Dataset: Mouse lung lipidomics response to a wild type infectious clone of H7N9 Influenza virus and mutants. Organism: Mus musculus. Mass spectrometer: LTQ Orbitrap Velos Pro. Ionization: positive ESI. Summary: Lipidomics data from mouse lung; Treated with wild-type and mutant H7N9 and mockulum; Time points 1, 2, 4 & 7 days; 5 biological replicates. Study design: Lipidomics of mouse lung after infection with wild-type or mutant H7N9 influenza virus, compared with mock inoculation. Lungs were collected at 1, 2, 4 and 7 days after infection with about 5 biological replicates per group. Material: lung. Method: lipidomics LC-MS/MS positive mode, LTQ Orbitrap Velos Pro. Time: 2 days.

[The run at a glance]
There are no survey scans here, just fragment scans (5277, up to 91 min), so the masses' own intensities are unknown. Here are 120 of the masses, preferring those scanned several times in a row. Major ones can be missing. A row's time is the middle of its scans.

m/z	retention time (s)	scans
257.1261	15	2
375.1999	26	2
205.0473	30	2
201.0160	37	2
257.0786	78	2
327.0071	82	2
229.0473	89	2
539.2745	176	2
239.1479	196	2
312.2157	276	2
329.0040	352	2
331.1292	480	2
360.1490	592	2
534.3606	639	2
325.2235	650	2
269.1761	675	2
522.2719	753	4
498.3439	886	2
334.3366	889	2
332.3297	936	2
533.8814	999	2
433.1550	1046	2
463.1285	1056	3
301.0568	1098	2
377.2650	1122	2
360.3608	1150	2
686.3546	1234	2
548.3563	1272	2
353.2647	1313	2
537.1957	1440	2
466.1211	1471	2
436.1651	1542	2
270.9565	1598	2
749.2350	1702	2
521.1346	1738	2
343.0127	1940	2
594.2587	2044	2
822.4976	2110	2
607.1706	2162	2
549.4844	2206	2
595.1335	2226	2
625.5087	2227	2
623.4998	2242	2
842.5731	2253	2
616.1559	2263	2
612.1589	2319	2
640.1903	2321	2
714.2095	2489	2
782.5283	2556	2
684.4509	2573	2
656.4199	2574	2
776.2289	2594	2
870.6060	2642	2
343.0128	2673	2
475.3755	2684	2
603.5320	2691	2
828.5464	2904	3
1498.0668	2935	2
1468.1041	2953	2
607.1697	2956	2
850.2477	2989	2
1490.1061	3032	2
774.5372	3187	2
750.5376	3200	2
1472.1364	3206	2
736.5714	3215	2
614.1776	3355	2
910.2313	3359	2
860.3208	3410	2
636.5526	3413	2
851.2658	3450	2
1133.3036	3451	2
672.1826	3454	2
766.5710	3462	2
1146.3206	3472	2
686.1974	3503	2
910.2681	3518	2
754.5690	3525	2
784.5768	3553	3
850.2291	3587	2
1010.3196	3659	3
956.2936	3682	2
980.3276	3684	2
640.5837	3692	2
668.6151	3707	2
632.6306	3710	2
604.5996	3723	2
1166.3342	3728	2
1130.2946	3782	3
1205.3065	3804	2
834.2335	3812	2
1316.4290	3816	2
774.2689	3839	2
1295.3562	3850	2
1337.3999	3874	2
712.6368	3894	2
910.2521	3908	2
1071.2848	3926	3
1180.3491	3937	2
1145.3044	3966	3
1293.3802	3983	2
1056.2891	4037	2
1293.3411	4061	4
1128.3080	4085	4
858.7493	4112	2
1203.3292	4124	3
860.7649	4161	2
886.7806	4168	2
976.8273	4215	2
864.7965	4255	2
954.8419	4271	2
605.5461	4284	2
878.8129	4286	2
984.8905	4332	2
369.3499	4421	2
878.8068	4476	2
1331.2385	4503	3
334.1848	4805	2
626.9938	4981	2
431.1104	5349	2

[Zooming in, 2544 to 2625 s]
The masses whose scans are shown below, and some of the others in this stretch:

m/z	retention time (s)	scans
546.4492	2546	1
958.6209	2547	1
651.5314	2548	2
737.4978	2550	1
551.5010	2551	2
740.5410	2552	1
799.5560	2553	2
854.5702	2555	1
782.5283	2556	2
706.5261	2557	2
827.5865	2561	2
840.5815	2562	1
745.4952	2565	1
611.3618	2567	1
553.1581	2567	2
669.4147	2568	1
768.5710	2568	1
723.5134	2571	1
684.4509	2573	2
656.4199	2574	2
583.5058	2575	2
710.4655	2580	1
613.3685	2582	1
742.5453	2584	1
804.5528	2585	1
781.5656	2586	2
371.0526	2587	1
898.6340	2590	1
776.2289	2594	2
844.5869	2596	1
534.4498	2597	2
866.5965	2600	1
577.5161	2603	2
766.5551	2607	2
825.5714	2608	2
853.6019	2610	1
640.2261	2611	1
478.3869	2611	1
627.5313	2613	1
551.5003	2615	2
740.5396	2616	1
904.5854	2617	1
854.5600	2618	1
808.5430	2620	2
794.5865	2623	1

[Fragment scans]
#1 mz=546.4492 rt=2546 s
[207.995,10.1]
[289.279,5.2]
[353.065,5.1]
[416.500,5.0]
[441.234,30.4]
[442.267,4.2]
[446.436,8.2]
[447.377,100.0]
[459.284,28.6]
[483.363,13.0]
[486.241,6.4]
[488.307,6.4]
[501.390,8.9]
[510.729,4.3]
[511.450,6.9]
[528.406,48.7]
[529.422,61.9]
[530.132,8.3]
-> Best ion formula, uncertain: C34H60NO4+. A better scan would help confirm this. Much of the strong signal is not assigned to this ion.

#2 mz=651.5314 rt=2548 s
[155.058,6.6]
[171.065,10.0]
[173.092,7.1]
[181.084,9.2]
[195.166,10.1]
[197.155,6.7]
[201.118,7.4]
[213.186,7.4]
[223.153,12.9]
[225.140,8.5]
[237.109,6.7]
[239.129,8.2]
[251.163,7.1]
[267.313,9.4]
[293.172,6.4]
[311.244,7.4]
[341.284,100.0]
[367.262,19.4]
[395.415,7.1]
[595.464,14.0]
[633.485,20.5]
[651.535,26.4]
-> Best ion formula, uncertain: C43H71O4+.
Peak assignments:
- 171.065 = C8H11O4+
- 251.163 = C15H23O3+
- 293.172 = C17H25O4+
- 341.284 = C24H37O+
- 367.262 = C25H35O2+
- 651.535 = precursor

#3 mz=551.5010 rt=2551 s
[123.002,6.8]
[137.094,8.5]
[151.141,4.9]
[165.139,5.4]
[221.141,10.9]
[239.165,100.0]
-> Ion formula C35H67O4+; adduct and structure open. A better scan would help confirm this.

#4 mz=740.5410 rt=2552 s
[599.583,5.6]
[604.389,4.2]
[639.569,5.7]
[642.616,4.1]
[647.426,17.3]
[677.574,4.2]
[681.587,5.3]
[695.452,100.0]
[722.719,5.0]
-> Best ion formula, uncertain: C38H79NO10P+. Much of the strong signal is not assigned to this ion.

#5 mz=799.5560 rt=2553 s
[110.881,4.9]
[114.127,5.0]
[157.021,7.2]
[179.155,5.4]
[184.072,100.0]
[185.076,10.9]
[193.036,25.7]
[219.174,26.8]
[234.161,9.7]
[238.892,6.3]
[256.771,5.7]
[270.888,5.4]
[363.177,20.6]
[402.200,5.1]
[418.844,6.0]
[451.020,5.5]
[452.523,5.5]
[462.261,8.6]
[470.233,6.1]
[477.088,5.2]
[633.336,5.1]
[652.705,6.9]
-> Best ion formula, uncertain: C43H80N2O9P+. Another ion of the same compound would help confirm this.
Peak assignments:
- 114.127 = C7H16N+
- 184.072 = C5H15NO4P+
- 193.036 = C5H10N2O4P+
- 219.174 = C15H23O+
- 462.261 = C22H41NO7P+

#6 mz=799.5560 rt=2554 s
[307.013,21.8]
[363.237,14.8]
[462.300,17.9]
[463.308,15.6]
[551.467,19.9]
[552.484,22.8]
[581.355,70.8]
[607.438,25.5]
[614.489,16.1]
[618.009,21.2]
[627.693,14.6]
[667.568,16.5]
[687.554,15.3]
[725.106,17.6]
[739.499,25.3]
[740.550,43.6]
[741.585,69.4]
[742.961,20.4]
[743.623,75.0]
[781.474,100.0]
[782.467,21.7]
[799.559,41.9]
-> Best ion formula, uncertain: C43H80N2O9P+. Another ion of the same compound would help confirm this. Much of the strong signal is not assigned to this ion.

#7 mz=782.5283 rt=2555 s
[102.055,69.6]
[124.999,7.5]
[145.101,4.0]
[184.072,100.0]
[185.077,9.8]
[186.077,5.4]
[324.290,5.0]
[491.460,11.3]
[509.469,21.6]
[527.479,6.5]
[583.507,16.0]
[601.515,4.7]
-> Best ion formula, uncertain: C43H77NO9P+.
Peak assignments:
- 102.055 = C4H8NO2+
- 124.999 = C2H6O4P+
- 145.101 = C11H13+
- 184.072 = C5H15NO4P+
- 324.290 = C20H38NO2+
- 509.469 = C36H61O+
- 527.479 = C36H63O2+
- 583.507 = C39H67O3+
- 601.515 = C39H69O4+

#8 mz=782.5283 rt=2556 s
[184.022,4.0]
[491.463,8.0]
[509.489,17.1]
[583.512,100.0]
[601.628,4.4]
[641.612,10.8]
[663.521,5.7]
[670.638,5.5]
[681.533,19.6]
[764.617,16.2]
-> Best ion formula, uncertain: C43H77NO9P+.
Peak assignments:
- 184.022 = C7H6NO5+
- 509.489 = C33H65O3+
- 681.533 = C43H71NO5+•

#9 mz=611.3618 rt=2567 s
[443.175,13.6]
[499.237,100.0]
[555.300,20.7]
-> Best ion formula, uncertain: C40H52O3P+. Class: Benzene and substituted derivatives.
Peak assignments:
- 443.175 = C28H28O3P+
- 499.237 = C32H36O3P+
- 555.300 = C36H44O3P+ loss of C4H8
Possible structures for C40H51O3P [M+H]+ (probability):
- 0.10 CC(C)(C)c1ccc(OP(Oc2ccc(-c3ccccc3)cc2)Oc2ccc(C(C)(C)C)cc2C(C)(C)C)c(C(C)(C)C)c1 (in silico)
- 0.90 none of these

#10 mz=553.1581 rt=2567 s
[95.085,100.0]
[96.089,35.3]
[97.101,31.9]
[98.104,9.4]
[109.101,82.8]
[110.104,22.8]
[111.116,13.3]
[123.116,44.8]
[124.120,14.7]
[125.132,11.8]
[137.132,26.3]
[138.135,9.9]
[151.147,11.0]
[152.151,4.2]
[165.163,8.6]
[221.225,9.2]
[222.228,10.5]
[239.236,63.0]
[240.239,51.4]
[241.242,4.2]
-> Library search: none. Formula candidates: C18H33O19+, score 0.26. By mass alone: 165.163 C12H21+, 151.147 C11H19+, 137.132 C10H17+, 125.132 C9H17+, 123.116 C9H15+, 111.116 C8H15+, 109.101 C8H13+, 97.101 C7H13+, 95.085 C7H11+.

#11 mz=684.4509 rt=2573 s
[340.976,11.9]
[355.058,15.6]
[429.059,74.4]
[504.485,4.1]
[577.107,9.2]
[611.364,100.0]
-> Likely siloxane background ion. A better scan would help confirm this.

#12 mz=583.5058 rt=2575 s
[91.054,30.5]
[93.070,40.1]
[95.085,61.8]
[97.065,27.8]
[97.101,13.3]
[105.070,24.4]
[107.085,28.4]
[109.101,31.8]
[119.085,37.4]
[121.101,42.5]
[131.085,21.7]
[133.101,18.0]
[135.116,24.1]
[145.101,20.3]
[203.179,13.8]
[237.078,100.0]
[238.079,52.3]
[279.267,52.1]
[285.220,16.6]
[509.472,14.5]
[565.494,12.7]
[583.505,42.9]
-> Best ion formula, uncertain: C39H67O3+.
Peak assignments:
- 91.054 = C7H7+
- 93.070 = C7H9+
- 95.085 = C7H11+
- 97.065 = C6H9O+
- 97.101 = C7H13+
- 105.070 = C8H9+
- 107.085 = C8H11+
- 109.101 = C8H13+
- 119.085 = C9H11+
- 121.101 = C9H13+
- 131.085 = C10H11+
- 133.101 = C10H13+
- 135.116 = C10H15+
- 145.101 = C11H13+
- 203.179 = C15H23+
- 279.267 = C19H35O+
- 285.220 = C20H29O+
- 509.472 = C36H61O+ loss of C3H6O2
- 565.494 = C39H65O2+ loss of H2O
- 583.505 = precursor

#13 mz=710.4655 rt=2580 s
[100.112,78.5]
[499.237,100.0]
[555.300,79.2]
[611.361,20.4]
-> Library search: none. Formula candidates: C35H68NO13+, score 0.45. By mass alone: 100.112 C6H14N+.

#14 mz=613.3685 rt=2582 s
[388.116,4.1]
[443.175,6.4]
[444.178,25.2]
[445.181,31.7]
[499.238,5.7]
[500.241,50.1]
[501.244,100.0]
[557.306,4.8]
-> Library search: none. Formula candidates: C36H53O8+, score 0.40.

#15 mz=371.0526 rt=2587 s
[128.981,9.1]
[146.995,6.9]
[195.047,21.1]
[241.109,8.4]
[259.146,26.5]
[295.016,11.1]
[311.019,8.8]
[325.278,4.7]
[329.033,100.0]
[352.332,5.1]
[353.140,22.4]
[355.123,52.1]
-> Likely metal adduct ion. A better scan would help confirm this.

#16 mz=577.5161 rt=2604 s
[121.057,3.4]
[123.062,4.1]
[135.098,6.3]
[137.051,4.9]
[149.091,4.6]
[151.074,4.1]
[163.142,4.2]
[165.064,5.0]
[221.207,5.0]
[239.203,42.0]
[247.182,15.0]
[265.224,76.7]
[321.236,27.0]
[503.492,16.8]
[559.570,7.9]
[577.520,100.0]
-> Ion formula C37H69O4+; adduct and structure open. A better scan would help confirm this.

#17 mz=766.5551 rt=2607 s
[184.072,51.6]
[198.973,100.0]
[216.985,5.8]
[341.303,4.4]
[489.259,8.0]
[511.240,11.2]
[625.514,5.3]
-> Best ion formula, uncertain: C40H81NO10P+. A better scan would help confirm this.

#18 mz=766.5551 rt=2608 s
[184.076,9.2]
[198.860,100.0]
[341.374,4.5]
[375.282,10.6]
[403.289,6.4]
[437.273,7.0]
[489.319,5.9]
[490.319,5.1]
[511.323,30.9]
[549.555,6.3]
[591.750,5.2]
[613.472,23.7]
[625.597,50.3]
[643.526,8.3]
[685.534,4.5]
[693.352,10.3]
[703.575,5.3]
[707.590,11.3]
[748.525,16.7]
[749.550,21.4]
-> Best ion formula, uncertain: C40H81NO10P+.

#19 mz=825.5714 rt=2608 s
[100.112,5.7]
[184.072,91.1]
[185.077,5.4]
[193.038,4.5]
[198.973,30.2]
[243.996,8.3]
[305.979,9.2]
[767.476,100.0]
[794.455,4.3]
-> Ion formula C45H82N2O9P+; adduct and structure open. Class: Glycerophospholipids.
Peak assignments:
- 100.112 = C6H14N+
- 184.072 = C5H15NO4P+
- 193.038 = C5H10N2O4P+
- 198.973 = C2H4N2O7P+

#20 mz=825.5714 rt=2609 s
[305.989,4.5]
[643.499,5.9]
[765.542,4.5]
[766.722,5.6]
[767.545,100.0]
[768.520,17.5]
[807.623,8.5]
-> Best ion formula, uncertain: C45H82N2O9P+.
Peak assignments:
- 765.542 = C44H78O8P+ loss of CH4N2O
- 767.545 = C43H78NO8P+•

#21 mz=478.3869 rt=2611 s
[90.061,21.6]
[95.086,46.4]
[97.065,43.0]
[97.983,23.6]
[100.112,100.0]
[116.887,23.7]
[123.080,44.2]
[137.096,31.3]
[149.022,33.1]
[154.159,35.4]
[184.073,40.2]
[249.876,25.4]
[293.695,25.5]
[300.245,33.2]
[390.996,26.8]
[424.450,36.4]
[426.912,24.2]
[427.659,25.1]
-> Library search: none. Formula candidates: C29H52NO4+, score 0.50. By mass alone: 154.159 C10H20N+, 137.096 C9H13O+, 100.112 C6H14N+, 97.065 C6H9O+, 95.086 C7H11+.

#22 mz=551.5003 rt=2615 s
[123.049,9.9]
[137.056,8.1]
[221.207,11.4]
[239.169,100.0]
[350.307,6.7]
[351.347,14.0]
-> Ion formula C35H67O4+; adduct and structure open. A better scan would help confirm this.

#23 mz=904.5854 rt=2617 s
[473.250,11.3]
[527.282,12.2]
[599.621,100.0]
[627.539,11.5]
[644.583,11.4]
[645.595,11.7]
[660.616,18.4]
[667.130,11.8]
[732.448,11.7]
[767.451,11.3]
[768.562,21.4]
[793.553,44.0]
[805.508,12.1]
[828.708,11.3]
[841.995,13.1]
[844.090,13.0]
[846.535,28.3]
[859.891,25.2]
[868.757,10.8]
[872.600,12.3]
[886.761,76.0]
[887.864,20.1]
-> Best ion formula, uncertain: C47H87NO13P+.

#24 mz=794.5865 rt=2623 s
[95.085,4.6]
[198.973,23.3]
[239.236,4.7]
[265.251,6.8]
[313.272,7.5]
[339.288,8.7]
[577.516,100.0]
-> Best ion formula, uncertain: C42H85NO10P+.
Peak assignments:
- 95.085 = C7H11+
- 239.236 = C16H31O+
- 265.251 = C18H33O+
- 313.272 = C19H37O3+
- 339.288 = C21H39O3+
- 577.516 = C37H69O4+

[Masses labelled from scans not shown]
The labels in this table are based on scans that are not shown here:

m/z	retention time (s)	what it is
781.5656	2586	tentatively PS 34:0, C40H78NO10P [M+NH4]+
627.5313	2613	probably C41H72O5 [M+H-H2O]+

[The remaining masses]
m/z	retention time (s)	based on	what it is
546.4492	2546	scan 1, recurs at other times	tentatively C34H60NO4+ (the spectrum may be mixed) (perhaps background, or a peak's tail)
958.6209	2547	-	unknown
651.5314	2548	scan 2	tentatively C43H71O4+
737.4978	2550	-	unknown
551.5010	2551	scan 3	probably C35H67O4+
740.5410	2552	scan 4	tentatively C38H79NO10P+ (the spectrum may be mixed)
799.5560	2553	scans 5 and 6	tentatively C43H80N2O9P+
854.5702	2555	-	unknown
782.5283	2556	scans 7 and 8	tentatively C43H77NO9P+
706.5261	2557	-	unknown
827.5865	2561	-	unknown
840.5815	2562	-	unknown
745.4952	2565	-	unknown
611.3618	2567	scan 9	tentatively C40H52O3P+
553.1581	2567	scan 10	unknown
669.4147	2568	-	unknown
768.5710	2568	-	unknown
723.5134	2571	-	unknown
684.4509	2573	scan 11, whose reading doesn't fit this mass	unknown
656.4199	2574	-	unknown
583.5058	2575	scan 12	tentatively C39H67O3+
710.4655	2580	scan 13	unknown
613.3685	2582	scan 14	unknown
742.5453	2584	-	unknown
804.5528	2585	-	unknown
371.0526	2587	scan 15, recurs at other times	probably a metal adduct ion (perhaps background, or a peak's tail)
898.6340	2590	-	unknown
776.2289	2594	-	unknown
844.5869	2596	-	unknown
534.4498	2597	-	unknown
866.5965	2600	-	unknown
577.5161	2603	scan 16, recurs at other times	probably C37H69O4+ (perhaps background, or a peak's tail)
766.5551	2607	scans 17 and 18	tentatively C40H81NO10P+
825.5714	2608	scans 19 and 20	C45H82N2O9P+
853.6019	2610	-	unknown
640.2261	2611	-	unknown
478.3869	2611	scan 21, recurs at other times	unknown (perhaps background, or a peak's tail)
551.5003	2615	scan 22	probably C35H67O4+
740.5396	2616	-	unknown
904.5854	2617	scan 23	tentatively C47H87NO13P+
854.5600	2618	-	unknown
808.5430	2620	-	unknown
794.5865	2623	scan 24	tentatively C42H85NO10P+